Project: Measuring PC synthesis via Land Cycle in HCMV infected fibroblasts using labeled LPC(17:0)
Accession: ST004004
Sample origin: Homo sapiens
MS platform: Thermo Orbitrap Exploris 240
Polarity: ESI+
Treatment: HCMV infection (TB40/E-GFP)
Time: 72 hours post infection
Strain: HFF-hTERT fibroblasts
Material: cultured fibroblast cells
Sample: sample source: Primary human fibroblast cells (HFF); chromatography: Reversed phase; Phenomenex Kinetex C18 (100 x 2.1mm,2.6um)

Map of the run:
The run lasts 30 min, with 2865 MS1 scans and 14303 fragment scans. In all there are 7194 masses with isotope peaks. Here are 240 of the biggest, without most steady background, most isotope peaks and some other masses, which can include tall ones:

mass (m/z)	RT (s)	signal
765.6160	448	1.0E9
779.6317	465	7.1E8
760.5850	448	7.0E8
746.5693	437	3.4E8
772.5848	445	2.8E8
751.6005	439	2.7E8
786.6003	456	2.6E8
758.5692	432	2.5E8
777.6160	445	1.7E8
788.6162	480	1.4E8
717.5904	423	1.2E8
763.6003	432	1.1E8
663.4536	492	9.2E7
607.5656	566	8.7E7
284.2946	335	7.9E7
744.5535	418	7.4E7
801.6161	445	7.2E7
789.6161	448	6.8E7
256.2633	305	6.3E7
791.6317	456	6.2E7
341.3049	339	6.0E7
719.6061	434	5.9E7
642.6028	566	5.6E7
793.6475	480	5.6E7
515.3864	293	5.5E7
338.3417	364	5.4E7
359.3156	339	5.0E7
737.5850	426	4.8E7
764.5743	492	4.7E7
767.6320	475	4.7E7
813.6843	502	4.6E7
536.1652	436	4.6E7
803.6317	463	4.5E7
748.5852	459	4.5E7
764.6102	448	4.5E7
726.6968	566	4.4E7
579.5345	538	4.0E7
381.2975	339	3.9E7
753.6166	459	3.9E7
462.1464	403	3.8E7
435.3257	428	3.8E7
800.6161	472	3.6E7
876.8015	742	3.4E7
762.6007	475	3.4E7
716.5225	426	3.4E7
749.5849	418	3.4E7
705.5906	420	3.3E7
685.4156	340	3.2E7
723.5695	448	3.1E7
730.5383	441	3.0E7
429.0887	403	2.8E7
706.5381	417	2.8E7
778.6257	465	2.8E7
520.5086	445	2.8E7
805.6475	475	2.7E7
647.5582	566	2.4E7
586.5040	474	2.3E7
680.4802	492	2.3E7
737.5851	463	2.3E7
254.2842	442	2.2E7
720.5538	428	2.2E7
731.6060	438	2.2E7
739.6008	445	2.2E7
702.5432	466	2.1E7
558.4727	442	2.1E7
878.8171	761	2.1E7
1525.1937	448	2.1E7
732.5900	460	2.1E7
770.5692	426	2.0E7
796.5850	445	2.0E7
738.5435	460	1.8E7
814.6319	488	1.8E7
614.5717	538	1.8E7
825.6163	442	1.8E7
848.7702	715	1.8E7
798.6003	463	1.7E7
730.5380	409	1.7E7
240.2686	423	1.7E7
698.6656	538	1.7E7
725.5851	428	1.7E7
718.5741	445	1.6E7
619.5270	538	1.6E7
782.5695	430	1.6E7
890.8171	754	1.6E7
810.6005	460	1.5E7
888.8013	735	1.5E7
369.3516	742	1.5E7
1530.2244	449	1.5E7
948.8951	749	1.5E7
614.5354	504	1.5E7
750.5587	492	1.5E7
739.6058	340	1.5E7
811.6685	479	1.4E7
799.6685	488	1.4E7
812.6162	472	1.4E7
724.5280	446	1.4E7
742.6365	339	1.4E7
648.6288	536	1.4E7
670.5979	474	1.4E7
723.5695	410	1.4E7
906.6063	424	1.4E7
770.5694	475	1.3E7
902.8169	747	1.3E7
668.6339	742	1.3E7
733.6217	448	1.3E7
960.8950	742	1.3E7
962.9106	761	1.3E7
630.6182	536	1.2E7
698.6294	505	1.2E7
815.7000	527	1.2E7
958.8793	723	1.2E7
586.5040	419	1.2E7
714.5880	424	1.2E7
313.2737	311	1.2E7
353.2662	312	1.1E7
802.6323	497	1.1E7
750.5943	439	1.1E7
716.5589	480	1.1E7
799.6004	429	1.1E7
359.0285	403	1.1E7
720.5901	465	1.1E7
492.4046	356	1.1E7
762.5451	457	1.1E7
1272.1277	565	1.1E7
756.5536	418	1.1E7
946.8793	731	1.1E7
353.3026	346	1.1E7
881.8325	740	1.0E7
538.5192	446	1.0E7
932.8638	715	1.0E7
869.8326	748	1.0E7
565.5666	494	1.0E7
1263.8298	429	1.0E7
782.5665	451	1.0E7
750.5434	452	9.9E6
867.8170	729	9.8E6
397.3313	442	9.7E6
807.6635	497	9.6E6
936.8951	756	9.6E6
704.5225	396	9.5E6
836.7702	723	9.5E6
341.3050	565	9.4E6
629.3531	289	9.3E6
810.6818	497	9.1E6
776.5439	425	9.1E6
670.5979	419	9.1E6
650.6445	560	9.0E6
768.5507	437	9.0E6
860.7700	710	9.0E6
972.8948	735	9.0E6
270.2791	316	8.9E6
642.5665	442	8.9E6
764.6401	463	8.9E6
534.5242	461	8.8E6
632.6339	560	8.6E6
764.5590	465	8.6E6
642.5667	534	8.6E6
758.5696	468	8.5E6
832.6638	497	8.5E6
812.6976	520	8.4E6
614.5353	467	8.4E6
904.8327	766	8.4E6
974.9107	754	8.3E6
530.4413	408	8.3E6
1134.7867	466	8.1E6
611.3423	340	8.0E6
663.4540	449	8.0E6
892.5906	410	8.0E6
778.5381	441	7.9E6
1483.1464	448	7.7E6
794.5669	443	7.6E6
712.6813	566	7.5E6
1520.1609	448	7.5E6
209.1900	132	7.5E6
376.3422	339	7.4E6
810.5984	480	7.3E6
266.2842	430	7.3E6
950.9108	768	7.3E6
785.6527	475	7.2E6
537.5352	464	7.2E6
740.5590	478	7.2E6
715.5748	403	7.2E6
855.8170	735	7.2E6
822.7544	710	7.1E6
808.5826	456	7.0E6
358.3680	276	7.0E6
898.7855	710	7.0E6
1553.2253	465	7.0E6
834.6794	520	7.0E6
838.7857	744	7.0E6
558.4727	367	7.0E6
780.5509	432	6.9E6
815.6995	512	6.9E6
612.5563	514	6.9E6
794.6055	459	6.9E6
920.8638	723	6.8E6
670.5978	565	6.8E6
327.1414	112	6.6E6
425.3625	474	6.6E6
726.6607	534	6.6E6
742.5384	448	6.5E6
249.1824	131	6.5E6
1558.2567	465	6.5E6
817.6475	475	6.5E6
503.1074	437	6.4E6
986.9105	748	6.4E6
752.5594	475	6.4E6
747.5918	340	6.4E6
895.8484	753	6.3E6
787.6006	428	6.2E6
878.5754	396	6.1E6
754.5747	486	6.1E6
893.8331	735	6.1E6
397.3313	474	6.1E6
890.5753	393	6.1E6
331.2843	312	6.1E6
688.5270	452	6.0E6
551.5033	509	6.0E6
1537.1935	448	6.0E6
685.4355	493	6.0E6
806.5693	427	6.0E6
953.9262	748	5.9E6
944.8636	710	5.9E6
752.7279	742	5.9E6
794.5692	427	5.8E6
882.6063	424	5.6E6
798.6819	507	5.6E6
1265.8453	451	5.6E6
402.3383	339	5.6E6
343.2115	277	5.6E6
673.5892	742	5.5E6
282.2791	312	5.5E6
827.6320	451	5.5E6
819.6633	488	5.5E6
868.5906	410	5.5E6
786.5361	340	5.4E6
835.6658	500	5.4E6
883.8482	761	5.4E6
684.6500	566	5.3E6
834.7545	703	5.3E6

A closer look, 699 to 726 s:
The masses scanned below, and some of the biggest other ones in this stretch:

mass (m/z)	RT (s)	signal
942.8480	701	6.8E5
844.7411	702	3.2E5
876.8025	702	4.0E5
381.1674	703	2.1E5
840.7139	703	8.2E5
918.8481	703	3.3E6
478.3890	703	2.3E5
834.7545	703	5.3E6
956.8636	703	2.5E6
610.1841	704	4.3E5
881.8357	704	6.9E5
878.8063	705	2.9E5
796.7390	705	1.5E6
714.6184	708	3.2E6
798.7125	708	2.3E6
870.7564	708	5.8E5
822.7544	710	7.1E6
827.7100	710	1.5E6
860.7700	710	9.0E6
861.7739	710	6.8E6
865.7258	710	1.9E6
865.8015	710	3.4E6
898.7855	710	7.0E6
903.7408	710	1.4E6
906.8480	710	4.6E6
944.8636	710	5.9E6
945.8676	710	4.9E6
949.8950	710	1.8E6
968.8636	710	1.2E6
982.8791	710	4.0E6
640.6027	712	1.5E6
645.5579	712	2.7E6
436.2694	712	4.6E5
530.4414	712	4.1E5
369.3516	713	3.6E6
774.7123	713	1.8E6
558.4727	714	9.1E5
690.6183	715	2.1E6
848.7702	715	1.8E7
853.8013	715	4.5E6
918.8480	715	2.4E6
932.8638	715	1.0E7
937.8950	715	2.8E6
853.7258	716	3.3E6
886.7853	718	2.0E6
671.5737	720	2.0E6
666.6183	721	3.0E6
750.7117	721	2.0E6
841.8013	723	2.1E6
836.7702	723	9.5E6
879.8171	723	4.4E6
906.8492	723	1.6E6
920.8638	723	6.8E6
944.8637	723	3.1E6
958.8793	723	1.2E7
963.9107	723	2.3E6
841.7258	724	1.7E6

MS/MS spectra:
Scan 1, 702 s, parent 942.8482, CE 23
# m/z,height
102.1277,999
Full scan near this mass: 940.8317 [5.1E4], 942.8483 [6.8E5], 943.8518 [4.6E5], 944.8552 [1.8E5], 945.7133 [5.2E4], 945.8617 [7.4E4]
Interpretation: Ion formula probably C60H112NO6+. Confidence 0.81.

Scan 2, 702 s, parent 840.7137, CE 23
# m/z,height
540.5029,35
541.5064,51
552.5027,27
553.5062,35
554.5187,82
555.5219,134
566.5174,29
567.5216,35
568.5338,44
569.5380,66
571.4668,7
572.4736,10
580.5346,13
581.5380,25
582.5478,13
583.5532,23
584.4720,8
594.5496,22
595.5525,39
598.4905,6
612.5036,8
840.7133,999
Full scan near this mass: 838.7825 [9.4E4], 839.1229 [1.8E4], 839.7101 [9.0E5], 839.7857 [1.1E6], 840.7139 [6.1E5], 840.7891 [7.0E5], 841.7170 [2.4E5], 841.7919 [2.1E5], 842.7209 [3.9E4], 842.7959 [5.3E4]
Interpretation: Ion formula probably C52H96NaO6+. The selected precursor is its M+1 isotope peak. The spectrum may be mixed.

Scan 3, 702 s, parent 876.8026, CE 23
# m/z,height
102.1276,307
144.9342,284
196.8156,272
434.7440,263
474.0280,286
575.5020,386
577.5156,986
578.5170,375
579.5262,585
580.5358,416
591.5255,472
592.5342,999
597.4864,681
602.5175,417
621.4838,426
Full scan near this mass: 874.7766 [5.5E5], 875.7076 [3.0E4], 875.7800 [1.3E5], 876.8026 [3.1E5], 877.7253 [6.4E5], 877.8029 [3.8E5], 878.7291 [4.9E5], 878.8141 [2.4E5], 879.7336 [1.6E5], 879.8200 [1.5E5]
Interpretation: Ion formula probably C55H106NO6+. This scan alone may not settle the call.

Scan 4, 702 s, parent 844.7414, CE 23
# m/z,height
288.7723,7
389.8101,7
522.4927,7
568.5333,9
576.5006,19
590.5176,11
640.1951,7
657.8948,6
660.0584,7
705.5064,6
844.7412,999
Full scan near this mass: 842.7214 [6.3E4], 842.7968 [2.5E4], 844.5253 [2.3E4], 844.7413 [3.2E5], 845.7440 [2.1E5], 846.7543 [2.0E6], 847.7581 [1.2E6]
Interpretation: Ion formula probably C53H98NO6+. This scan alone may not settle the call.

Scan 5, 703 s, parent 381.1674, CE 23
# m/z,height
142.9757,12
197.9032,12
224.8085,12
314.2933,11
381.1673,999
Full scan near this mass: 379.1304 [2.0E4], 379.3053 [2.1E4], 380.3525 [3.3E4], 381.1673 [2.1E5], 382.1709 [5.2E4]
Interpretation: Ion formula probably C21H26NaO5+. Another ion of the same compound would help confirm this.

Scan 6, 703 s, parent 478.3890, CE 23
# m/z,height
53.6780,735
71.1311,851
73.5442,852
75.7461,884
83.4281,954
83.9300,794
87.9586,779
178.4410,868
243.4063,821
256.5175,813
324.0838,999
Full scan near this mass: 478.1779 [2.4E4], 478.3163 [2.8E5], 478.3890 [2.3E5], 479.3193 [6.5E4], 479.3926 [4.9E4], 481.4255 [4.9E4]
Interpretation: Ion formula probably C29H52NO4+. Some main peaks are unassigned, so the spectrum may be mixed. The spectrum may be mixed.

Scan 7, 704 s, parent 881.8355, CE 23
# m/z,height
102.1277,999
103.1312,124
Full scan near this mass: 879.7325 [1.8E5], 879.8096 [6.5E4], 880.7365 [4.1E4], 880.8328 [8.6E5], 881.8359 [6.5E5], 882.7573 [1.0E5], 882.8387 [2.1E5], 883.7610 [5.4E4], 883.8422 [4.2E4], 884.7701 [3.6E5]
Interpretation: Ion formula probably C55H110NO6+. The selected precursor is its M+1 isotope peak. Confidence 0.90.

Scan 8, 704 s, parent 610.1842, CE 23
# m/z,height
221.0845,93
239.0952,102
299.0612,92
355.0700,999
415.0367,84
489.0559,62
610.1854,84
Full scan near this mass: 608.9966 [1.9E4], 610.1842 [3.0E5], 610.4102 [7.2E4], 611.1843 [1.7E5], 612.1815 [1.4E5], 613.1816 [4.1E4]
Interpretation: Reads as siloxane background ion. Confidence 0.95.

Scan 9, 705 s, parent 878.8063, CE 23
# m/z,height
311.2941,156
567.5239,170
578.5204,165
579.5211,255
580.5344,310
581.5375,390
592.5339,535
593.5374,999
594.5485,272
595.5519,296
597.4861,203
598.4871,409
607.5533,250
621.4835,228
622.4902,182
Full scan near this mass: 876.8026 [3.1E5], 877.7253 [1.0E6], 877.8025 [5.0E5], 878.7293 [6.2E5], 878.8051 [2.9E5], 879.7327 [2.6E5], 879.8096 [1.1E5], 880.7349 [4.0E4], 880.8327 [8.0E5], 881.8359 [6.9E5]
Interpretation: Ion formula probably C55H106NO6+. The selected precursor is its M+2 isotope peak. The spectrum may be mixed.

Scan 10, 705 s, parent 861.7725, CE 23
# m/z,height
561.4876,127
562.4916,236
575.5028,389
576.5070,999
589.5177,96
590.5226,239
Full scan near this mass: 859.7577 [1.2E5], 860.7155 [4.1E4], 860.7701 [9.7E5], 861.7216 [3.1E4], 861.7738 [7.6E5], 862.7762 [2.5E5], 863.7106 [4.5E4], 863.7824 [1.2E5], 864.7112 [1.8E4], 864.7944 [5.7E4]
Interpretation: Composition C54H102NO6+; not identified further. The selected precursor is its M+1 isotope peak.

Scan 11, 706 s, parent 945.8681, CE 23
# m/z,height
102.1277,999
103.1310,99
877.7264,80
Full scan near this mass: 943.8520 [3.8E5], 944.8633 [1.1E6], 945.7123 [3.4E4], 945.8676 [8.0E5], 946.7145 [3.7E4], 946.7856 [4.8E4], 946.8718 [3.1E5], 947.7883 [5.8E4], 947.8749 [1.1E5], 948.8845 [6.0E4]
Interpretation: Ion formula probably C60H114NO6+. The selected precursor is its M+1 isotope peak. Confidence 0.72.

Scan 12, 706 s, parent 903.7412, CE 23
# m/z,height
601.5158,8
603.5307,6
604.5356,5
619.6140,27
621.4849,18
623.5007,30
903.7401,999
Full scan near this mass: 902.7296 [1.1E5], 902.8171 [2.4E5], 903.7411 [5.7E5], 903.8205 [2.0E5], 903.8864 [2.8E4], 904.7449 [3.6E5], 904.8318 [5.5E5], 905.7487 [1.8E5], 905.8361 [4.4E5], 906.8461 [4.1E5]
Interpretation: Likely formula C57H100O6 ([M+Na]+, ion C57H100NaO6+). Confidence 0.80. Likely class: Glycerolipids.
Peak formulas, by exact mass:
  903.7401 C57H100NaO6+ precursor
  623.5007 C39H68NaO4+
  621.4849 C39H66NaO4+
  603.5307 C37H72NaO4+
  601.5158 C37H70NaO4+

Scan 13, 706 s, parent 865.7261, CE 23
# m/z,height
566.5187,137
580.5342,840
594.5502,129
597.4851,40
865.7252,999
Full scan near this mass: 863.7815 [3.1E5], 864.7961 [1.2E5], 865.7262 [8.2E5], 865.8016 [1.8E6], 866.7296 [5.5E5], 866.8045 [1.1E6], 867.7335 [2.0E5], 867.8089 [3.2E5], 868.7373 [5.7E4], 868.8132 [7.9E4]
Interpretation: Composition C54H98NaO6+; not identified further. Another ion of the same compound would help confirm this. The spectrum may be mixed.

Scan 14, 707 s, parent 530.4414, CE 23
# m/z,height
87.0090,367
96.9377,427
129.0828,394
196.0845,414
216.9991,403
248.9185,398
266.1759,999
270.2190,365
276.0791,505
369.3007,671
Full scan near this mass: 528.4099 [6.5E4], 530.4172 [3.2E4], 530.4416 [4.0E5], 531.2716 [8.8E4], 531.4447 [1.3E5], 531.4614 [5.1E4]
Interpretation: Ion formula probably C30H60NO6+.

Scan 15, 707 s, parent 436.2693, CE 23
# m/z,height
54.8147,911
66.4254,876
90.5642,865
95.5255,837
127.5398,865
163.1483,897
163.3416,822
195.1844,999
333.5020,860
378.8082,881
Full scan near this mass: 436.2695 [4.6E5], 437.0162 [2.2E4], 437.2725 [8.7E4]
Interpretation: Ion formula probably C24H38NO6+. This scan alone may not settle the call. Some main peaks are unassigned, so the spectrum may be mixed.

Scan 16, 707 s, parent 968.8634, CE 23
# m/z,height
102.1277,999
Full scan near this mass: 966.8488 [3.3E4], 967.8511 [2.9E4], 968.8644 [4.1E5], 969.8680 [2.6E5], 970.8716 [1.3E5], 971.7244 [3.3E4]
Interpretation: Ion formula probably C62H114NO6+. Confidence 0.74.

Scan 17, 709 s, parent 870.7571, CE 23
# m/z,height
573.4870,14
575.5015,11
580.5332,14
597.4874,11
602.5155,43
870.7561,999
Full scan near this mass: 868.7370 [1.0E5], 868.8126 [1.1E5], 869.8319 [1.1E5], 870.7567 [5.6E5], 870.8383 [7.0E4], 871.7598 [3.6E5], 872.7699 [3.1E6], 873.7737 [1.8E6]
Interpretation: Ion formula probably C55H100NO6+. Confidence 0.87. Likely class: Glycerolipids. This scan alone may not settle the call.
Peak formulas, by exact mass:
  870.7561 C55H100NO6+ precursor
  602.5155 C38H68NO4+
  597.4874 C39H65O4+
  575.5015 C37H67O4+
  573.4870 C37H65O4+

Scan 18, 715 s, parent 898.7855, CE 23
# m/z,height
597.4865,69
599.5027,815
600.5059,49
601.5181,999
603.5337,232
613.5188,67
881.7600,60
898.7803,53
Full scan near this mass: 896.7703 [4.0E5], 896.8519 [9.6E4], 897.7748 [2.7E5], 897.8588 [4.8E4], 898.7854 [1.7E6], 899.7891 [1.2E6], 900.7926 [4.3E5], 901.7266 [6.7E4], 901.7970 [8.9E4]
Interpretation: Elutes with scan 12, and together they fit one molecule, C57H100O6, as [M+Na]+ there and [M+NH4]+ here. triacylglycerol; TG 54:5; C57H100O6; [M+NH4]+. Sum composition; the individual chains are not resolved.
Peak formulas, by exact mass:
  898.7803 C57H104NO6+ precursor
  881.7600 C57H101O6+ loss of NH3
  613.5188 C40H69O4+
  603.5337 C39H71O4+
  601.5181 C39H69O4+
  599.5027 C39H67O4+
  597.4865 C39H65O4+

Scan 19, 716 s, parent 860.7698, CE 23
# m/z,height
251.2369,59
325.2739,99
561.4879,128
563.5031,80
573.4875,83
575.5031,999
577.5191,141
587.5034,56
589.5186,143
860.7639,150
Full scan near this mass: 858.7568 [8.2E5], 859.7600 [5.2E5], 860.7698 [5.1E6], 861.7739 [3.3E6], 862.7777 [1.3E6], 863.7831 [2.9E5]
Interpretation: [M+NH4]+ of TG 51:3, C54H98O6 (rule-based lipid annotation).
Peak formulas, by exact mass:
  860.7639 C54H102NO6+ precursor
  589.5186 C38H69O4+
  587.5034 C38H67O4+
  577.5191 C37H69O4+
  575.5031 C37H67O4+
  573.4875 C37H65O4+
  563.5031 C36H67O4+
  561.4879 C36H65O4+
  325.2739 C20H37O3+
  251.2369 C17H31O+

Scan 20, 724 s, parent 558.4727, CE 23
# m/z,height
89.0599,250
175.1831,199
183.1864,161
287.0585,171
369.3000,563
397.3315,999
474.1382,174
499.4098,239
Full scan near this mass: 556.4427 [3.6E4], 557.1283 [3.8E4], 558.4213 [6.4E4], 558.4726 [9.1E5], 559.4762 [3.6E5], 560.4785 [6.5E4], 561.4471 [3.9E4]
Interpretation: Ion formula probably C32H64NO6+.
Peak formulas, by exact mass:
  397.3315 C24H45O4+
  369.3000 C22H41O4+

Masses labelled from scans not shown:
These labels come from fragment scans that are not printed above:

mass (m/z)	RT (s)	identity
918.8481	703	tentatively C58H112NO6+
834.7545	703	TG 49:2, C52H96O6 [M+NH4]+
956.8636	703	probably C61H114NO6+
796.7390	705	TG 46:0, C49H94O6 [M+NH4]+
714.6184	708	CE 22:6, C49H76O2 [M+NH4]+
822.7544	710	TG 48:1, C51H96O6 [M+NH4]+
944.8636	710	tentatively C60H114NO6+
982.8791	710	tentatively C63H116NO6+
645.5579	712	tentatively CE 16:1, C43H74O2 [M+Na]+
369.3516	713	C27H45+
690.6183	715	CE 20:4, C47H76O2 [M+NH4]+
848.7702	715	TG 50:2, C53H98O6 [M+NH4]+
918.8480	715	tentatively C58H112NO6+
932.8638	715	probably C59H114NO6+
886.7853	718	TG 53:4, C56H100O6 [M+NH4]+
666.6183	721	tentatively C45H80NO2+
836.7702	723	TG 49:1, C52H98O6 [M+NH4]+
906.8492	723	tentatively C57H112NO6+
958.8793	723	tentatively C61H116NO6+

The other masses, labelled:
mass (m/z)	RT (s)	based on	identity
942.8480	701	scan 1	tentatively C60H112NO6+
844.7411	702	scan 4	tentatively C53H98NO6+
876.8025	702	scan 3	tentatively C55H106NO6+
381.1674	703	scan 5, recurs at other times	tentatively C21H26NaO5+ (perhaps background, or a peak's tail)
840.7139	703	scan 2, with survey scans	probably an isotope peak of 839.7102
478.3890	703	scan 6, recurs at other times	tentatively C29H52NO4+ (the spectrum may be mixed) (perhaps background, or a peak's tail)
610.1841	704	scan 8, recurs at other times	probably a siloxane background ion (perhaps background, or a peak's tail)
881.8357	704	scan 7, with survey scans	probably an isotope peak of 880.8328
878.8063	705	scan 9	perhaps an isotope peak of C55H106NO6+
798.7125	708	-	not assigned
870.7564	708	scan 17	tentatively C55H100NO6+
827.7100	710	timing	probably [M+Na]+ of the molecule that gives 822.7544 (TG 48:1)
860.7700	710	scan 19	TG 51:3, C54H98O6 [M+NH4]+
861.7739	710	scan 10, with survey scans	probably an isotope peak of 860.7700
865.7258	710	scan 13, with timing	probably [M+Na]+ of the molecule that gives 860.7700 (TG 51:3)
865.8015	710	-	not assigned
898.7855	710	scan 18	TG 54:5, C57H100O6 [M+NH4]+
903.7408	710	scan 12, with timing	probably [M+Na]+ of the molecule that gives 898.7855 (TG 54:5)
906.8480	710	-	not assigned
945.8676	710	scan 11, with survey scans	probably an isotope peak of 944.8636
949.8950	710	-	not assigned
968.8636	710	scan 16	tentatively C62H114NO6+
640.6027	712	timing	probably [M+NH4]+ of the molecule that gives 645.5579 (tentatively CE 16:1)
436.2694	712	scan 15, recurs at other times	tentatively C24H38NO6+ (the spectrum may be mixed) (perhaps background, or a peak's tail)
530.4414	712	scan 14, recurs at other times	tentatively C30H60NO6+ (perhaps background, or a peak's tail)
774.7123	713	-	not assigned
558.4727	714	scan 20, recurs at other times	tentatively C32H64NO6+ (perhaps background, or a peak's tail)
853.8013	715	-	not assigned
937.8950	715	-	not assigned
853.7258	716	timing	probably [M+Na]+ of the molecule that gives 848.7702 (TG 50:2)
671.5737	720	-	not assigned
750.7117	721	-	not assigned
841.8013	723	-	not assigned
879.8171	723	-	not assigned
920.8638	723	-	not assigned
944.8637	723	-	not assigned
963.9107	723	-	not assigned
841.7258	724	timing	probably [M+Na]+ of the molecule that gives 836.7702 (TG 49:1)

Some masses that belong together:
- At 710 s, 2 masses probably come from one molecule, TG 51:3 (C54H98O6): 860.7700 [M+NH4]+ and 865.7258 [M+Na]+.
- At 710 s, 2 masses probably come from one molecule, TG 54:5 (C57H100O6): 898.7855 [M+NH4]+ and 903.7408 [M+Na]+.
- At 710 s, 2 masses probably come from one molecule, TG 48:1 (C51H96O6): 822.7544 [M+NH4]+ and 827.7100 [M+Na]+.
- At 712 s, 2 masses probably come from one molecule, tentatively CE 16:1 (C43H74O2): 645.5579 [M+Na]+ and 640.6027 [M+NH4]+.
- At 715 s, 2 masses probably come from one molecule, TG 50:2 (C53H98O6): 848.7702 [M+NH4]+ and 853.7258 [M+Na]+.
- At 723 s, 2 masses probably come from one molecule, TG 49:1 (C52H98O6): 836.7702 [M+NH4]+ and 841.7258 [M+Na]+.